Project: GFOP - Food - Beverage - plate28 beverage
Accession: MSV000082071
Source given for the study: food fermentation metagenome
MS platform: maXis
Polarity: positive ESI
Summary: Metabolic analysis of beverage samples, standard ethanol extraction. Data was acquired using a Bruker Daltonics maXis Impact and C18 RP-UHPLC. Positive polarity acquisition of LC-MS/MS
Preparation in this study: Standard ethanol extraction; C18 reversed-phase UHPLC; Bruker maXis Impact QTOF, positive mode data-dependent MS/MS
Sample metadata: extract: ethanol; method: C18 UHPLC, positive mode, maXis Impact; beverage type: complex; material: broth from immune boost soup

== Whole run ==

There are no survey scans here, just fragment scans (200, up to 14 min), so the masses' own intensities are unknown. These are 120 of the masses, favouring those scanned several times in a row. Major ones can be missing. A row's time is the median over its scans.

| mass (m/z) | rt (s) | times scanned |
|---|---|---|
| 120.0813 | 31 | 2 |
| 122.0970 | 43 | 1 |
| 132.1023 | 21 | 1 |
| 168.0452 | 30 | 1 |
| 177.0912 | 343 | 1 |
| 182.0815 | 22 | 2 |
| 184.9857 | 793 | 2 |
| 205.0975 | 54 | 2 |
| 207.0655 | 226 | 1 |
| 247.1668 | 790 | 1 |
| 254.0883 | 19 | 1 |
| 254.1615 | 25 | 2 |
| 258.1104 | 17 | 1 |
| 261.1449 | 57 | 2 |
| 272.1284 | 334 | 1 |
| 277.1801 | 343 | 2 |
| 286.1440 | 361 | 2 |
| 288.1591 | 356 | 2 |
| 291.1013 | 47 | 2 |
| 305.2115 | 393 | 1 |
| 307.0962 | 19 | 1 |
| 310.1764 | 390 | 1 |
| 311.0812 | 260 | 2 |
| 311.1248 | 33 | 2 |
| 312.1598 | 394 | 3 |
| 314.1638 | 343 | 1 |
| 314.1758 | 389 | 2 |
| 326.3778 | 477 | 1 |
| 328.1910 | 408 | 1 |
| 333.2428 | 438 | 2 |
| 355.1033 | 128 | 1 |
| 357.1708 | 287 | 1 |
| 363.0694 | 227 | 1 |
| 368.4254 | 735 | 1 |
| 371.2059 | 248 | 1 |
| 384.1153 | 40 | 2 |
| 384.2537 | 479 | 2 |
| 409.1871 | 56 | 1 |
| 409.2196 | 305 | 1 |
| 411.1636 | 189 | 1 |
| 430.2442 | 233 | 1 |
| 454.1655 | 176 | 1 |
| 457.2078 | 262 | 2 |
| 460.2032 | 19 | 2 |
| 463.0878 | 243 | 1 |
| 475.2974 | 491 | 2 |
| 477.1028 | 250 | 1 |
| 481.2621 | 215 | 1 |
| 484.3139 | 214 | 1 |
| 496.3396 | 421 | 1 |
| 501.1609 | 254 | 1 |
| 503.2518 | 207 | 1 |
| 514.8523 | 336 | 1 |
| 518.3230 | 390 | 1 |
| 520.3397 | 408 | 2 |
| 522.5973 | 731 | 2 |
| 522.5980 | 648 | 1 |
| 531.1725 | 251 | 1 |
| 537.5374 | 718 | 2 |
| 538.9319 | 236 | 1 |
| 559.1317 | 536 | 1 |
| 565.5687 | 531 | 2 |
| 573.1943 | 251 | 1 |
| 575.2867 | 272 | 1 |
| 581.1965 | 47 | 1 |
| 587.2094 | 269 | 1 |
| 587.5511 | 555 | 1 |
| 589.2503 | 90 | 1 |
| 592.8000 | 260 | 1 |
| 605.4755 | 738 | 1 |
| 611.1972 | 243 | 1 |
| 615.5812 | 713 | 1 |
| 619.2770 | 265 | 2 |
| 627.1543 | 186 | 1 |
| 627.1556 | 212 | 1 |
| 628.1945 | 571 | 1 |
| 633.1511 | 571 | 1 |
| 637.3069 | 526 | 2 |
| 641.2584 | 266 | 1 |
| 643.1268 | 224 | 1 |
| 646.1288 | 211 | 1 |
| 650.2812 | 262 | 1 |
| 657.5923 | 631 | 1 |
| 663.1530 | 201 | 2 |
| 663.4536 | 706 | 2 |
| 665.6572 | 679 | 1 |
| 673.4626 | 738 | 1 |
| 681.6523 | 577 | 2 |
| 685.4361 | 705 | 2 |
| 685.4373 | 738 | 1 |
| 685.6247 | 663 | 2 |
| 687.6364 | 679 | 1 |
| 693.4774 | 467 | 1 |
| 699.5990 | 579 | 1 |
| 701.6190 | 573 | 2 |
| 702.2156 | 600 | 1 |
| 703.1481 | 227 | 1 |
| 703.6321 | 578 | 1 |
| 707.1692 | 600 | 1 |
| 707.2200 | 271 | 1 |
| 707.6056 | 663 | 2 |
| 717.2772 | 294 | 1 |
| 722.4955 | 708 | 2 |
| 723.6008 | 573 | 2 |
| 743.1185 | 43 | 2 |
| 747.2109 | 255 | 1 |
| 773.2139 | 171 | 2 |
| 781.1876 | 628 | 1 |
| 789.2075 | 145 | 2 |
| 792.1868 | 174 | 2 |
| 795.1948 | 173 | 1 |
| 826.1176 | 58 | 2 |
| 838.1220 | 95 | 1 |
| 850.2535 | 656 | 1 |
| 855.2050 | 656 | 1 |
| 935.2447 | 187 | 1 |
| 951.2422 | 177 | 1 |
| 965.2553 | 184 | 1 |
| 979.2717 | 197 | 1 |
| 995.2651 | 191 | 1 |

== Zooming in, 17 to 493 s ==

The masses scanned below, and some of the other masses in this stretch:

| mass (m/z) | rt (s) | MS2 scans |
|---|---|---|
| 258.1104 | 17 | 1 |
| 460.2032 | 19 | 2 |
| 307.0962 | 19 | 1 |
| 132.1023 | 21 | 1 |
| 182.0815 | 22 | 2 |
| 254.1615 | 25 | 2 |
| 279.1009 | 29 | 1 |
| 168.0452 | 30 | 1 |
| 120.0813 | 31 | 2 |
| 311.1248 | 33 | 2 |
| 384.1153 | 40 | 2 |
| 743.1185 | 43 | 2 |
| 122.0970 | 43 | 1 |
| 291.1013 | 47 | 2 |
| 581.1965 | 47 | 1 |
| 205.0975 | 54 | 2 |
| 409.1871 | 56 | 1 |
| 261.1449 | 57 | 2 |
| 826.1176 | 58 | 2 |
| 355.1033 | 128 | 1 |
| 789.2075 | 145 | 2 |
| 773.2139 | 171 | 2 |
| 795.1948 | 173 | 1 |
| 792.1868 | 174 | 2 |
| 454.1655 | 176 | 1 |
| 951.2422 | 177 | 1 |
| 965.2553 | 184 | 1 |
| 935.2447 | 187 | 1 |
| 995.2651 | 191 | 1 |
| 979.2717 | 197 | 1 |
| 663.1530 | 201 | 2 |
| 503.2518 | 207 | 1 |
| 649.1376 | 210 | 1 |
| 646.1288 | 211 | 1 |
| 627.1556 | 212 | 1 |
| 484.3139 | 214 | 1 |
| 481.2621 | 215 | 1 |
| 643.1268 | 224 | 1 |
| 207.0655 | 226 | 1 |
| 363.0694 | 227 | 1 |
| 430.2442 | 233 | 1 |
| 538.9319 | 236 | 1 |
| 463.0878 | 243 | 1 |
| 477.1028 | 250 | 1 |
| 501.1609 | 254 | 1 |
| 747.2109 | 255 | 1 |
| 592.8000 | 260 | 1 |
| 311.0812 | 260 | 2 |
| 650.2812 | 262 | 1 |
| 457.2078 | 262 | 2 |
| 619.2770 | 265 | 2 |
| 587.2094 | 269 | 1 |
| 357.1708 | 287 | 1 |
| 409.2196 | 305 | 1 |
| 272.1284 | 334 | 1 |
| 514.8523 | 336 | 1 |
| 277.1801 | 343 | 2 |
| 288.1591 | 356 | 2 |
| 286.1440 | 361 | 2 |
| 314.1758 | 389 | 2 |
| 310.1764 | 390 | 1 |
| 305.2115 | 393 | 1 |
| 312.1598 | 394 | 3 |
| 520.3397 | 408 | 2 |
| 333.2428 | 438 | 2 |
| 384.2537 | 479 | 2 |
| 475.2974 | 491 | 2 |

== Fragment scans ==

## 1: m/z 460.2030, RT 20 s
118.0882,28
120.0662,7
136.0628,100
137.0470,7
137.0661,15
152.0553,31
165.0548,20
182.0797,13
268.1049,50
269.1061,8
Tentative composition C17H34NO13+. Another ion of the same compound would help confirm this. Some main peaks are unassigned, so the spectrum may be mixed.

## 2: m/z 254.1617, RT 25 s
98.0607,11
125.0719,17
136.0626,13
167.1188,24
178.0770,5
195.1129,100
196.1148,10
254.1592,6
[M+H]+ of C11H19N5O2; a weak lead is Verpacamide A, NC(N)=NCCCC1NC(=O)C2CCCN2C1=O or something close to it. Likely class: Carboxylic acids and derivatives.
Peaks:
  98.0607 C5H8NO+ (loss of C6H12N4O)
  125.0719 C6H9N2O+ (loss of C5H11N3O)
  136.0626 C5H6N5+ (loss of C6H14O2)
  167.1188 C9H15N2O+ (loss of C2H5N3O)
  195.1129 C10H15N2O2+ (loss of CH5N3)
  254.1592 precursor

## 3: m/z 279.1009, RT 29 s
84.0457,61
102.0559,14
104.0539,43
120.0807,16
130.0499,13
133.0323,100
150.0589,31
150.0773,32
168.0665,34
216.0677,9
Likely gamma-Glutamylmethionine, CSCCC(NC(=O)CCC(N)C(=O)O)C(=O)O (C10H18N2O5S, [M+H]+).
Candidates for C10H18N2O5S [M+H]+, with the chance of each:
  gamma-Glutamylmethionine, CSCCC(NC(=O)CCC(N)C(=O)O)C(=O)O (77%)
  none of these (23%)
Peaks:
  84.0457 C4H6NO+ (loss of C6H13NO4S)
  102.0559 C4H8NO2+ (piece *CCC(N)C(=O)O)
  104.0539 C4H10NS+ (loss of C6H9NO5)
  120.0807 C8H10N+
  130.0499 C5H8NO3+ (piece *C(=O)CCC(N)C(=O)O)
  133.0323 C5H9O2S+ (piece *C(CCSC)C(=O)O)
  150.0589 C5H12NO2S+ (piece *NC(CCSC)C(=O)O)
  150.0773 C5H12NO4+ (loss of C5H7NOS)
  168.0665 C8H10NO3+

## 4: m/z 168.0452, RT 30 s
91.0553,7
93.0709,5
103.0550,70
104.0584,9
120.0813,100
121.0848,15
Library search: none. No formula scored well. Small ions: 103.0550 C8H7+, 93.0709 C7H9+.

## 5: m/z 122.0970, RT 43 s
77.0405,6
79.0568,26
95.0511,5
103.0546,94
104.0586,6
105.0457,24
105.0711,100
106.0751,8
Composition C8H12N+; not identified further. Possibly formed in the source. Some main peaks are unassigned, so the spectrum may be mixed.

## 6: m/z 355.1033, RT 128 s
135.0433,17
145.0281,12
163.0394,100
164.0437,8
[M+H]+ of C16H18O9; best candidate, uncertain: Chlorogenic Acid, O=C(C=Cc1ccc(O)c(O)c1)OC1CC(O)(C(=O)O)CC(O)C1O. Likely class: Organooxygen compounds. Another ion of the same compound would help confirm this.
Peaks:
  145.0281 C9H5O2+
  163.0394 C9H7O3+ (loss of C7H12O6)

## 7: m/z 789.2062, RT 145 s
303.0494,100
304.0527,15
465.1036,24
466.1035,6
Level 2: Quercetin 3-sophorotrioside | C33H40O22 | [M+H]+ | Oc1cc(O)c2c(=O)c(OC3OC(CO)C(O)C(O)C3OC3OC(CO)C(O)C(O)C3OC3OC(CO)C(O)C(O)C3O)c(-c3ccc(O)c(O)c3)oc2c1 The spectrum does not separate it from Quercetin 3-O-beta-D-glucose-7-O-beta-D-gentiobioside (O=c1c(OC2OC(CO)C(O)C(O)C2O)c(-c2ccc(O)c(O)c2)oc2cc(OC3OC(COC4OC(CO)C(O)C(O)C4O)C(O)C(O)C3O)cc(O)c12).
Peaks:
  465.1036 C21H21O12+

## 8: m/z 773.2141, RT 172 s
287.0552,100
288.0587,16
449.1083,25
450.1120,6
Composition C33H41O21+; not identified further. Likely class: Flavonoids.
Peaks:
  287.0552 C15H11O6+
  449.1083 C21H21O11+

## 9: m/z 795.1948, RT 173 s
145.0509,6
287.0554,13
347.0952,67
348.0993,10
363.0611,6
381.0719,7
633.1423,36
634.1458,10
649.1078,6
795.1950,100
Ion C33H40NaO21+, likely [M+Na]+ of C33H40O21; structure open. Likely class: Flavonoids.
Candidates for C33H40O21 [M+Na]+, with the chance of each:
  Kaempferol 3-sophoroside-7-glucoside, O=c1c(OC2OC(CO)C(O)C(O)C2OC2OC(CO)C(O)C(O)C2O)c(-c2ccc(O)cc2)oc2cc(OC3OC(CO)C(O)C(O)C3O)cc(O)c12 (7%)
  O=c1c(OC2OC(CO)C(O)C(O)C2O)c(-c2ccc(O)cc2)oc2cc(OC3OC(CO)C(O)C(O)C3OC3OC(CO)C(O)C(O)C3O)cc(O)c12 (5%)
  none of these (88%)
Peaks:
  145.0509 C6H9O4+
  287.0554 C15H11O6+
  347.0952 C12H20NaO10+
  633.1423 C27H30NaO16+ (loss of C6H10O5)
  795.1950 precursor

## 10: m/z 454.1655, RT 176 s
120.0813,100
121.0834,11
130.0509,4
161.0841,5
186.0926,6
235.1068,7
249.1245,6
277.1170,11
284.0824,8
Ion C20H28N3O7S+, likely [M+H]+ of C20H27N3O7S; structure open.
Candidates for C20H27N3O7S [M+H]+, with the chance of each:
  C=CC[S+]([O-])CC(NC(=O)C(Cc1ccccc1)NC(=O)CCC(N)C(=O)O)C(=O)O (in silico) (16%)
  none of these (84%)
Peaks:
  120.0813 C8H10N+
  130.0509 C5H8NO3+
  186.0926 C12H12NO+
  249.1245 C13H17N2O3+

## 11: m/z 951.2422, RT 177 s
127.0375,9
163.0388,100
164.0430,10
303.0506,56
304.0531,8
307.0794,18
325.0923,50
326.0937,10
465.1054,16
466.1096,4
[M+H]+ of C42H46O25; a weak lead is O=C(C=Cc1ccc(O)c(O)c1)OCC1OC(OC2C(Oc3c(-c4ccc(O)c(O)c4)oc4cc(OC5OC(CO)C(O)C(O)C5O)cc(O)c4c3=O)OC(CO)C(O)C2O)C(O)C(O)C1O or something close to it. Likely class: Flavonoids.
Candidates for C42H46O25 [M+H]+, with the chance of each:
  O=C(C=Cc1ccc(O)c(O)c1)OCC1OC(OC2C(Oc3c(-c4ccc(O)c(O)c4)oc4cc(OC5OC(CO)C(O)C(O)C5O)cc(O)c4c3=O)OC(CO)C(O)C2O)C(O)C(O)C1O (17%)
  Quercetin 3-(2-caffeoylsophoroside) 7-glucoside, O=C(C=Cc1ccc(O)c(O)c1)OC1C(OC2C(Oc3c(-c4ccc(O)c(O)c4)oc4cc(OC5OC(CO)C(O)C(O)C5O)cc(O)c4c3=O)OC(CO)C(O)C2O)OC(CO)C(O)C1O (8%)
  O=C(C=Cc1ccc(O)c(O)c1)OCC1OC(Oc2c(-c3ccc(O)c(O)c3)oc3cc(OC4OC(CO)C(O)C(O)C4O)cc(O)c3c2=O)C(OC2OC(CO)C(O)C(O)C2O)C(O)C1O (in silico) (4%)
  none of these (71%)
Peaks:
  163.0388 C9H7O3+
  303.0506 C15H11O7+
  325.0923 C15H17O8+
  465.1054 C21H21O12+

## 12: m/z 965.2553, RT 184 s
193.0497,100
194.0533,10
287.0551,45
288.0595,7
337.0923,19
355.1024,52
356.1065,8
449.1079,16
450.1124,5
[M+H]+ of C43H48O25; a weak lead is COc1cc(C=CC(=O)OC2C(OC3C(Oc4c(-c5ccc(O)cc5)oc5cc(OC6OC(CO)C(O)C(O)C6O)cc(O)c5c4=O)OC(CO)C(O)C3O)OC(CO)C(O)C2O)cc(O)c1O or something close to it. Likely class: Flavonoids.
Candidates for C43H48O25 [M+H]+, with the chance of each:
  COc1cc(C=CC(=O)OC2C(OC3C(Oc4c(-c5ccc(O)cc5)oc5cc(OC6OC(CO)C(O)C(O)C6O)cc(O)c5c4=O)OC(CO)C(O)C3O)OC(CO)C(O)C2O)cc(O)c1O (15%)
  none of these (85%)
Peaks:
  193.0497 C10H9O4+
  287.0551 C15H11O6+
  337.0923 C16H17O8+
  355.1024 C16H19O9+
  449.1079 C21H21O11+

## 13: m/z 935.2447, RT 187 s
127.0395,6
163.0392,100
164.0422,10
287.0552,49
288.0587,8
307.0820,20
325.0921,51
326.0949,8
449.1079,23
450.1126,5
[M+H]+ of C42H46O24; a weak lead is O=C(C=Cc1ccc(O)c(O)c1)OC1C(OC2C(Oc3c(-c4ccc(O)cc4)oc4cc(OC5OC(CO)C(O)C(O)C5O)cc(O)c4c3=O)OC(CO)C(O)C2O)OC(CO)C(O)C1O or something close to it.
Candidates for C42H46O24 [M+H]+, with the chance of each:
  O=C(C=Cc1ccc(O)c(O)c1)OC1C(OC2C(Oc3c(-c4ccc(O)cc4)oc4cc(OC5OC(CO)C(O)C(O)C5O)cc(O)c4c3=O)OC(CO)C(O)C2O)OC(CO)C(O)C1O (36%)
  O=C(C=Cc1ccc(O)c(O)c1)OC1C(O)C(CO)OC(OC2C(Oc3c(-c4ccc(O)cc4)oc4cc(OC5OC(CO)C(O)C(O)C5O)cc(O)c4c3=O)OC(CO)C(O)C2O)C1O (6%)
  O=C(C=Cc1ccc(O)c(O)c1)OCC1OC(OC2C(Oc3c(-c4ccc(O)cc4)oc4cc(OC5OC(CO)C(O)C(O)C5O)cc(O)c4c3=O)OC(CO)C(O)C2O)C(O)C(O)C1O (6%)
  O=C(C=Cc1ccc(O)c(O)c1)OCC1OC(Oc2c(-c3ccc(O)cc3)oc3cc(OC4OC(CO)C(O)C(O)C4O)cc(O)c3c2=O)C(OC2OC(CO)C(O)C(O)C2O)C(O)C1O (6%)
  none of these (46%)
Peaks:
  127.0395 C6H7O3+
  163.0392 C9H7O3+
  287.0552 C15H11O6+
  307.0820 C15H15O7+
  325.0921 C15H17O8+
  449.1079 C21H21O11+

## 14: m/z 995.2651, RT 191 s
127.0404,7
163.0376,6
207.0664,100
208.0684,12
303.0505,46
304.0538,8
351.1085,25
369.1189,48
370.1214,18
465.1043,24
Ion C44H51O26+, likely [M+H]+ of C44H50O26; structure open. Likely class: Flavonoids.
Candidates for C44H50O26 [M+H]+, with the chance of each:
  COc1cc(C=CC(=O)OC2C(OC3C(Oc4c(-c5ccc(O)c(O)c5)oc5cc(OC6OC(CO)C(O)C(O)C6O)cc(O)c5c4=O)OC(CO)C(O)C3O)OC(CO)C(O)C2O)cc(OC)c1O (13%)
  COc1cc(C=CC(=O)OCC2OC(OC3C(Oc4c(-c5ccc(O)c(O)c5)oc5cc(OC6OC(CO)C(O)C(O)C6O)cc(O)c5c4=O)OC(CO)C(O)C3O)C(O)C(O)C2O)cc(OC)c1O (7%)
  COc1cc(C=CC(=O)OC2C(OCC3OC(Oc4cc(O)c5c(=O)c(OC6OC(CO)C(O)C(O)C6O)c(-c6ccc(O)c(O)c6)oc5c4)C(O)C(O)C3O)OC(CO)C(O)C2O)cc(OC)c1O (6%)
  COc1cc(C=CC(=O)OCC2OC(OC3C(Oc4c(-c5ccc(O)c(O)c5)oc5cc(O)cc(O)c5c4=O)OC(CO)C(O)C3O)C(OC3OC(CO)C(O)C(O)C3O)C(O)C2O)cc(OC)c1O (in silico) (3%)
  none of these (71%)
Peaks:
  207.0664 C11H11O4+
  303.0505 C15H11O7+
  351.1085 C17H19O8+
  369.1189 C17H21O9+
  465.1043 C21H21O12+

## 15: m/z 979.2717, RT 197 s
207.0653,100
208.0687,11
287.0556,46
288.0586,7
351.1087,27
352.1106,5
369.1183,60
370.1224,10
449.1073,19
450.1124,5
[M+H]+ of C44H50O25; a weak lead is COc1cc(C=CC(=O)OC2C(OC3C(Oc4c(-c5ccc(O)cc5)oc5cc(OC6OC(CO)C(O)C(O)C6O)cc(O)c5c4=O)OC(CO)C(O)C3O)OC(CO)C(O)C2O)cc(OC)c1O or something close to it.
Candidates for C44H50O25 [M+H]+, with the chance of each:
  COc1cc(C=CC(=O)OC2C(OC3C(Oc4c(-c5ccc(O)cc5)oc5cc(OC6OC(CO)C(O)C(O)C6O)cc(O)c5c4=O)OC(CO)C(O)C3O)OC(CO)C(O)C2O)cc(OC)c1O (11%)
  COc1cc(C=CC(=O)OC2C(Oc3c(-c4ccc(O)cc4)oc4cc(OC5OC(CO)C(O)C(O)C5OC5OC(CO)C(O)C(O)C5O)cc(O)c4c3=O)OC(CO)C(O)C2O)cc(OC)c1O (10%)
  COc1cc(C=CC(=O)OCC2OC(OC3C(Oc4c(-c5ccc(O)cc5)oc5cc(OC6OC(CO)C(O)C(O)C6O)cc(O)c5c4=O)OC(CO)C(O)C3O)C(O)C(O)C2O)cc(OC)c1O (4%)
  none of these (75%)
Peaks:
  207.0653 C11H11O4+
  287.0556 C15H11O6+
  351.1087 C17H19O8+
  369.1183 C17H21O9+

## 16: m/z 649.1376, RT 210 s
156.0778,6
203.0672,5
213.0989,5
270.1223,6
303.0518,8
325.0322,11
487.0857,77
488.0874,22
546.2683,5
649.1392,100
[M+Na]+ of C27H30O17; a weak lead is q-Gal-glu, O=c1c(OC2OC(CO)C(O)C(O)C2O)c(-c2ccc(O)c(O)c2)oc2cc(OC3OC(CO)C(O)C(O)C3O)cc(O)c12 or something close to it. Likely class: Flavonoids.
Peaks:
  303.0518 C15H11O7+
  325.0322 C15H10NaO7+
  487.0857 C21H20NaO12+ (loss of C6H10O5)
  649.1392 precursor

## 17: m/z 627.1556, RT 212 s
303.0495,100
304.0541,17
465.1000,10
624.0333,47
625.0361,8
Elutes with scan 16, and together they fit one molecule, C27H30O17, as [M+Na]+ there and [M+H]+ here. The ion is then C27H31O17+.

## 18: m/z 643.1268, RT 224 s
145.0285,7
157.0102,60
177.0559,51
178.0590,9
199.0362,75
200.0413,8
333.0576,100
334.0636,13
Composition C28H28NaO16+; not identified further.

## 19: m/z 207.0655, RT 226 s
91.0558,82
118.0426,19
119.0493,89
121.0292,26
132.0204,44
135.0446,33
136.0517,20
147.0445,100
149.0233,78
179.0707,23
Likely Sinapic acid, COc1cc(C=CC(=O)O)cc(OC)c1O (C11H12O5, [M+H-H2O]+). Likely class: Cinnamic acids and derivatives.
Candidates for C11H12O5 [M+H-H2O]+, with the chance of each:
  Sinapic acid, COc1cc(C=CC(=O)O)cc(OC)c1O (81%)
  none of these (19%)
Peaks:
  118.0426 C8H6O+•
  119.0493 C8H7O+ (loss of C3H4O3)
  121.0292 C7H5O2+ (loss of C4H6O2)
  135.0446 C8H7O2+ (loss of C3H4O2)
  136.0517 C8H8O2+•
  147.0445 C9H7O2+ coumaroyl acylium
  149.0233 C8H5O3+ (loss of C3H6O)
  179.0707 C10H11O3+ (loss of CO)

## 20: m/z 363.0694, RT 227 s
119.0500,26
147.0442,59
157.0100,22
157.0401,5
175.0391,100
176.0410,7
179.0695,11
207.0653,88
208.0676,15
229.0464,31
Likely Sinapoyl malate, COc1cc(C=CC(=O)OC(CC(=O)O)C(=O)O)cc(OC)c1O (C15H16O9, [M+Na]+). Likely class: Cinnamic acids and derivatives.
Candidates for C15H16O9 [M+Na]+, with the chance of each:
  Sinapoyl malate, COc1cc(C=CC(=O)OC(CC(=O)O)C(=O)O)cc(OC)c1O (73%)
  COc1cc(C=CC(=O)OC(=O)C(O)CC(=O)O)cc(OC)c1O (6%)
  none of these (21%)
Peaks:
  119.0500 C8H7O+
  147.0442 C9H7O2+ coumaroyl acylium
  175.0391 C10H7O3+ (loss of C5H9NaO6)
  207.0653 C11H11O4+ (piece *C(=O)C=Cc1cc(OC)c(O)c(OC)c1)

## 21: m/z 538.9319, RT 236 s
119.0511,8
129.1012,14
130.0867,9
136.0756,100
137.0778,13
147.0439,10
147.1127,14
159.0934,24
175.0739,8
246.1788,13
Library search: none. No formula scored well. Small ions: 147.1127 C6H15N2O2+, 130.0867 C6H12NO2+.

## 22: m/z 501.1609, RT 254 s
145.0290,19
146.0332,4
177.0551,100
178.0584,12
Ion C22H29O13+, likely [M+H-H2O]+ of C22H30O14; structure open.
Candidates for C22H30O14 [M+H-H2O]+, with the chance of each:
  Sibiricose A5, COc1cc(C=CC(=O)OC2C(O)C(CO)OC2(CO)OC2OC(CO)C(O)C(O)C2O)ccc1O (8%)
  Arillatose B, COc1cc(C=CC(=O)OCC2OC(OC3(CO)OC(CO)C(O)C3O)C(O)C(O)C2O)ccc1O (6%)
  none of these (86%)
Peaks:
  145.0290 C9H5O2+
  177.0551 C10H9O3+

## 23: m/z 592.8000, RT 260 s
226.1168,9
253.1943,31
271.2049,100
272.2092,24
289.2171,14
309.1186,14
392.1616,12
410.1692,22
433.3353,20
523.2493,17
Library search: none. No formula scored well.

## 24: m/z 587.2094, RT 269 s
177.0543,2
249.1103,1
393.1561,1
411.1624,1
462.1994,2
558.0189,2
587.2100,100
Tentative composition C28H36NaO12+.
Peaks:
  177.0543 C10H9O3+
  249.1103 C12H18NaO4+
  393.1561 C20H25O8+ (loss of C8H11NaO4)
  411.1624 C18H28NaO9+ (loss of C10H8O3)
  587.2100 precursor

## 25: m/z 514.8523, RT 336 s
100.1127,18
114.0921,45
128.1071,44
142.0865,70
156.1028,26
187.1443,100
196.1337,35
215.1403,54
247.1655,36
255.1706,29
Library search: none. No formula scored well. Small ions: 156.1028 C8H14NO2+, 114.0921 C6H12NO+, 100.1127 C6H14N+.

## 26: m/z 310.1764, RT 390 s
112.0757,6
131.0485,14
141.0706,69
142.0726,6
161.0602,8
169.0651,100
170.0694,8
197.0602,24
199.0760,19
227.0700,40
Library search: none. No formula scored well.

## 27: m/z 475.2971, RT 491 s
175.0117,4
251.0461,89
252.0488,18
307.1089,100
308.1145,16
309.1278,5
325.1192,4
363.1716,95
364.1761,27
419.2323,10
Tentative composition C28H44O4P+. The call may need more than this one scan.

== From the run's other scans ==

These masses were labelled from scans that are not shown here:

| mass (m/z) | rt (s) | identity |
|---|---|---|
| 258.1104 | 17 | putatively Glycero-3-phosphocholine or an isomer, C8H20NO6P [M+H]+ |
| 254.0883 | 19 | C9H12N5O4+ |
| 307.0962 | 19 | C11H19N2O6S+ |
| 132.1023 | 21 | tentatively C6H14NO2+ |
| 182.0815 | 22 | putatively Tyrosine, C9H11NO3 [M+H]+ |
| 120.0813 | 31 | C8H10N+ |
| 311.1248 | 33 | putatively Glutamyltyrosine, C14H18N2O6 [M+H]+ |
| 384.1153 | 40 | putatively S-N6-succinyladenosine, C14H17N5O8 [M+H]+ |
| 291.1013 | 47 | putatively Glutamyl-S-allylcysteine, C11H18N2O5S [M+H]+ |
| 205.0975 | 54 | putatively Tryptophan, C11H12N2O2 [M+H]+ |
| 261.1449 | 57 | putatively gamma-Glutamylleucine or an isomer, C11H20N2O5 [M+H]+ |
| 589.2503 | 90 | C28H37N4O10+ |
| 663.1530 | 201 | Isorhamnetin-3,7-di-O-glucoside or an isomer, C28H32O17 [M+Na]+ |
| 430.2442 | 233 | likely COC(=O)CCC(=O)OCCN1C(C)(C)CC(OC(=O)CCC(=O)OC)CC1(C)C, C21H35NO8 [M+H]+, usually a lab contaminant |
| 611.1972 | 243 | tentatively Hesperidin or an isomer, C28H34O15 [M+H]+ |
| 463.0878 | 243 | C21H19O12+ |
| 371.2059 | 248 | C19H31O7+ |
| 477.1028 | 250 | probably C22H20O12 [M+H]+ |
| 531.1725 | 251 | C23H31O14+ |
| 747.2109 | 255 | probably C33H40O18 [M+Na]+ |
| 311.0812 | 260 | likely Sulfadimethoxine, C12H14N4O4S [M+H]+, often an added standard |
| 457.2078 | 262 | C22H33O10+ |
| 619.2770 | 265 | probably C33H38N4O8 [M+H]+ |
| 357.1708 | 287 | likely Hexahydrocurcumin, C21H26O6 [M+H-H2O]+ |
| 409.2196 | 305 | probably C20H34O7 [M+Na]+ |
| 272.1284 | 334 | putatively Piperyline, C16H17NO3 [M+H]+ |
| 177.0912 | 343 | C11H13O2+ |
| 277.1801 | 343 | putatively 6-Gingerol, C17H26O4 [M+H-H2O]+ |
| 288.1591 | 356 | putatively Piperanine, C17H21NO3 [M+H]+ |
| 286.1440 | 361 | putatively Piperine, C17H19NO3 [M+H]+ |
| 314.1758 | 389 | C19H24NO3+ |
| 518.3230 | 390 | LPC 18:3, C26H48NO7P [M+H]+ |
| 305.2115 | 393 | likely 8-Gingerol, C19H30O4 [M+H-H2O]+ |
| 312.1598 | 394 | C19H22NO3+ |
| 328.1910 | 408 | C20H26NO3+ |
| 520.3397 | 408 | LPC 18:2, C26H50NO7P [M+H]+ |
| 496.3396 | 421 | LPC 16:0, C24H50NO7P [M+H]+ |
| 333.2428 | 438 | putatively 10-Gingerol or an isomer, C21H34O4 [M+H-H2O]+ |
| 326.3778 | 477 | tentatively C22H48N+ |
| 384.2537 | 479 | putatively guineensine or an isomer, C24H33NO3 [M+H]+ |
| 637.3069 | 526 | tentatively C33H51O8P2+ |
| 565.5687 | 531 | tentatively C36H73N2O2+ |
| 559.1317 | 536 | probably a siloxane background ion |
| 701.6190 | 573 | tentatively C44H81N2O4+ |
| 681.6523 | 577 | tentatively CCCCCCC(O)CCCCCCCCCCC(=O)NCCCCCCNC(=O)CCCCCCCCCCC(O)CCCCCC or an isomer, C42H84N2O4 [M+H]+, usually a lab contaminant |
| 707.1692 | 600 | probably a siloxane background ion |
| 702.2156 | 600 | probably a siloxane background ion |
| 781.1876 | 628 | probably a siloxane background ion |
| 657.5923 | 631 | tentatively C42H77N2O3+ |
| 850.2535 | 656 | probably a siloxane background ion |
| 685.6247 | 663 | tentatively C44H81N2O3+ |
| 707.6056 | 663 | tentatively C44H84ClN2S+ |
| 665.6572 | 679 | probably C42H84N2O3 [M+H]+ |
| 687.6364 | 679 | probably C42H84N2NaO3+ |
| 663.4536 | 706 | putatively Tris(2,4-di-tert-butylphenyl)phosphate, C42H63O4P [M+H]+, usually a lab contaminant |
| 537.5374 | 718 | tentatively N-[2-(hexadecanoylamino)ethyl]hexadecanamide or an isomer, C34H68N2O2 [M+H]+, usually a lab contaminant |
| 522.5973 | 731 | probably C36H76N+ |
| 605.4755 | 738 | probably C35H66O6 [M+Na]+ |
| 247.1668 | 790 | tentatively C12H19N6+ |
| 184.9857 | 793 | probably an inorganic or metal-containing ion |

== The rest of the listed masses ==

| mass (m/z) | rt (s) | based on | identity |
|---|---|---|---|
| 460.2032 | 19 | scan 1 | tentatively C17H34NO13+ (the spectrum may be mixed) |
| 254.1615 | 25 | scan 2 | tentatively Verpacamide A or an isomer, C11H19N5O2 [M+H]+ |
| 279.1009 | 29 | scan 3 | likely gamma-Glutamylmethionine, C10H18N2O5S [M+H]+ |
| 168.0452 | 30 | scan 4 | not assigned |
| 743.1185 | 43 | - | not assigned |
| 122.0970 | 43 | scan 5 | probably C8H12N+ (the spectrum may be mixed) |
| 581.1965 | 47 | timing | probably [2M+H]+ of the molecule that gives 291.1013 (putatively Glutamyl-S-allylcysteine) |
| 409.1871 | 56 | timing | probably [2M+H]+ of the molecule that gives 205.0975 (putatively Tryptophan) |
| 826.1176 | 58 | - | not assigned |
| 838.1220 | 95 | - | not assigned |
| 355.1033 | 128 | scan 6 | tentatively Chlorogenic Acid, C16H18O9 [M+H]+ |
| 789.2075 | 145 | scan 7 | putatively Quercetin 3-sophorotrioside or an isomer, C33H40O22 [M+H]+ |
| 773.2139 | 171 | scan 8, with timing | probably [M+H]+ of the molecule that gives 795.1948 (C33H40O21) |
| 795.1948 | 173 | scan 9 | probably C33H40O21 [M+Na]+ |
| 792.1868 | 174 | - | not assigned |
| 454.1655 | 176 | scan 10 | probably C20H27N3O7S [M+H]+ |
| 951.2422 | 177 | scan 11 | tentatively O=C(C=Cc1ccc(O)c(O)c1)OCC1OC(OC2C(Oc3c(-c4ccc(O)c(O)c4)oc4cc(OC5OC(CO)C(O)C(O)C5O)cc(O)c4c3=O)OC(CO)C(O)C2O)C(O)C(O)C1O or an isomer, C42H46O25 [M+H]+ |
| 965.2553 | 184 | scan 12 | tentatively COc1cc(C=CC(=O)OC2C(OC3C(Oc4c(-c5ccc(O)cc5)oc5cc(OC6OC(CO)C(O)C(O)C6O)cc(O)c5c4=O)OC(CO)C(O)C3O)OC(CO)C(O)C2O)cc(O)c1O or an isomer, C43H48O25 [M+H]+ |
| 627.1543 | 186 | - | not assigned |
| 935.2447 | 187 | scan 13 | tentatively O=C(C=Cc1ccc(O)c(O)c1)OC1C(OC2C(Oc3c(-c4ccc(O)cc4)oc4cc(OC5OC(CO)C(O)C(O)C5O)cc(O)c4c3=O)OC(CO)C(O)C2O)OC(CO)C(O)C1O or an isomer, C42H46O24 [M+H]+ |
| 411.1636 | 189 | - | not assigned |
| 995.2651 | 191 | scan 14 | probably C44H50O26 [M+H]+ |
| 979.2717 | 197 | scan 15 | tentatively COc1cc(C=CC(=O)OC2C(OC3C(Oc4c(-c5ccc(O)cc5)oc5cc(OC6OC(CO)C(O)C(O)C6O)cc(O)c5c4=O)OC(CO)C(O)C3O)OC(CO)C(O)C2O)cc(OC)c1O or an isomer, C44H50O25 [M+H]+ |
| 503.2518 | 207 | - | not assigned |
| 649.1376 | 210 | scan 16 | tentatively q-Gal-glu or an isomer, C27H30O17 [M+Na]+ |
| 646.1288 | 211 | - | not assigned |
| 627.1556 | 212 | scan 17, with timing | probably [M+H]+ of the molecule that gives 649.1376 (tentatively q-Gal-glu or an isomer) |
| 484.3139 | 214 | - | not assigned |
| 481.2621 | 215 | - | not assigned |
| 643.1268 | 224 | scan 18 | probably C28H28NaO16+ |
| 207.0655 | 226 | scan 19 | likely Sinapic acid, C11H12O5 [M+H-H2O]+ |
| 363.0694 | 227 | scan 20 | likely Sinapoyl malate, C15H16O9 [M+Na]+ |
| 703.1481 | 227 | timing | probably [2M+Na]+ of the molecule that gives 363.0694 (likely Sinapoyl malate) |
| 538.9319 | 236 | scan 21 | not assigned |
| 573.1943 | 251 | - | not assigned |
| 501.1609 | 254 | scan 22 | probably C22H30O14 [M+H-H2O]+ |
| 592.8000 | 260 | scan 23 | not assigned |
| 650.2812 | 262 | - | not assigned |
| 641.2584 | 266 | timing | probably [M+Na]+ of the molecule that gives 619.2770 (C33H38N4O8) |
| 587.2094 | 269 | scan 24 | tentatively C28H36NaO12+ |
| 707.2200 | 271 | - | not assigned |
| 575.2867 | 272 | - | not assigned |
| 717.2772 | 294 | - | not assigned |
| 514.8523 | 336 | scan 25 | not assigned |
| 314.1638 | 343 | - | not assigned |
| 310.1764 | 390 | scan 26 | not assigned |
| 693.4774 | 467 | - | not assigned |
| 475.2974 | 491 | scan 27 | tentatively C28H44O4P+ |
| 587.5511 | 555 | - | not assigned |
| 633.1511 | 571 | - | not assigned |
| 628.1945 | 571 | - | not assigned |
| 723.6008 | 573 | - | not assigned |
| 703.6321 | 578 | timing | probably [M+Na]+ of the molecule that gives 681.6523 (C42H84N2O4), usually a lab contaminant |
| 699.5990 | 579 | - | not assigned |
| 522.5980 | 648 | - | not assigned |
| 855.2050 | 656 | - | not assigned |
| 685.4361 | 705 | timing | probably [M+Na]+ of the molecule that gives 663.4536 (putatively Tris(2,4-di-tert-butylphenyl)phosphate), usually a lab contaminant |
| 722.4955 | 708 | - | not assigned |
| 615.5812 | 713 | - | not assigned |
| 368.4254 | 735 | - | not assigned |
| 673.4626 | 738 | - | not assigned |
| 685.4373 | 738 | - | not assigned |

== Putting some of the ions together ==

- At 47 s, 2 masses probably come from one molecule, putatively Glutamyl-S-allylcysteine (C11H18N2O5S): 291.1013 [M+H]+ and 581.1965 [2M+H]+.
- At 54 s, 2 masses probably come from one molecule, putatively Tryptophan (C11H12N2O2): 205.0975 [M+H]+ and 409.1871 [2M+H]+.
- At 173 s, 2 masses probably come from one molecule, C33H40O21: 795.1948 [M+Na]+ and 773.2139 [M+H]+.
- At 210 s, 2 masses probably come from one molecule, tentatively q-Gal-glu or an isomer (C27H30O17): 649.1376 [M+Na]+ and 627.1556 [M+H]+.
- At 227 s, 2 masses probably come from one molecule, likely Sinapoyl malate (C15H16O9): 363.0694 [M+Na]+ and 703.1481 [2M+Na]+.
- At 265 s, 2 masses probably come from one molecule, C33H38N4O8: 619.2770 [M+H]+ and 641.2584 [M+Na]+.
- At 577 s, 2 masses probably come from one molecule, tentatively CCCCCCC(O)CCCCCCCCCCC(=O)NCCCCCCNC(=O)CCCCCCCCCCC(O)CCCCCC or an isomer (C42H84N2O4), usually a lab contaminant: 681.6523 [M+H]+ and 703.6321 [M+Na]+.
- At 706 s, 2 masses probably come from one molecule, putatively Tris(2,4-di-tert-butylphenyl)phosphate (C42H63O4P), usually a lab contaminant: 663.4536 [M+H]+ and 685.4361 [M+Na]+.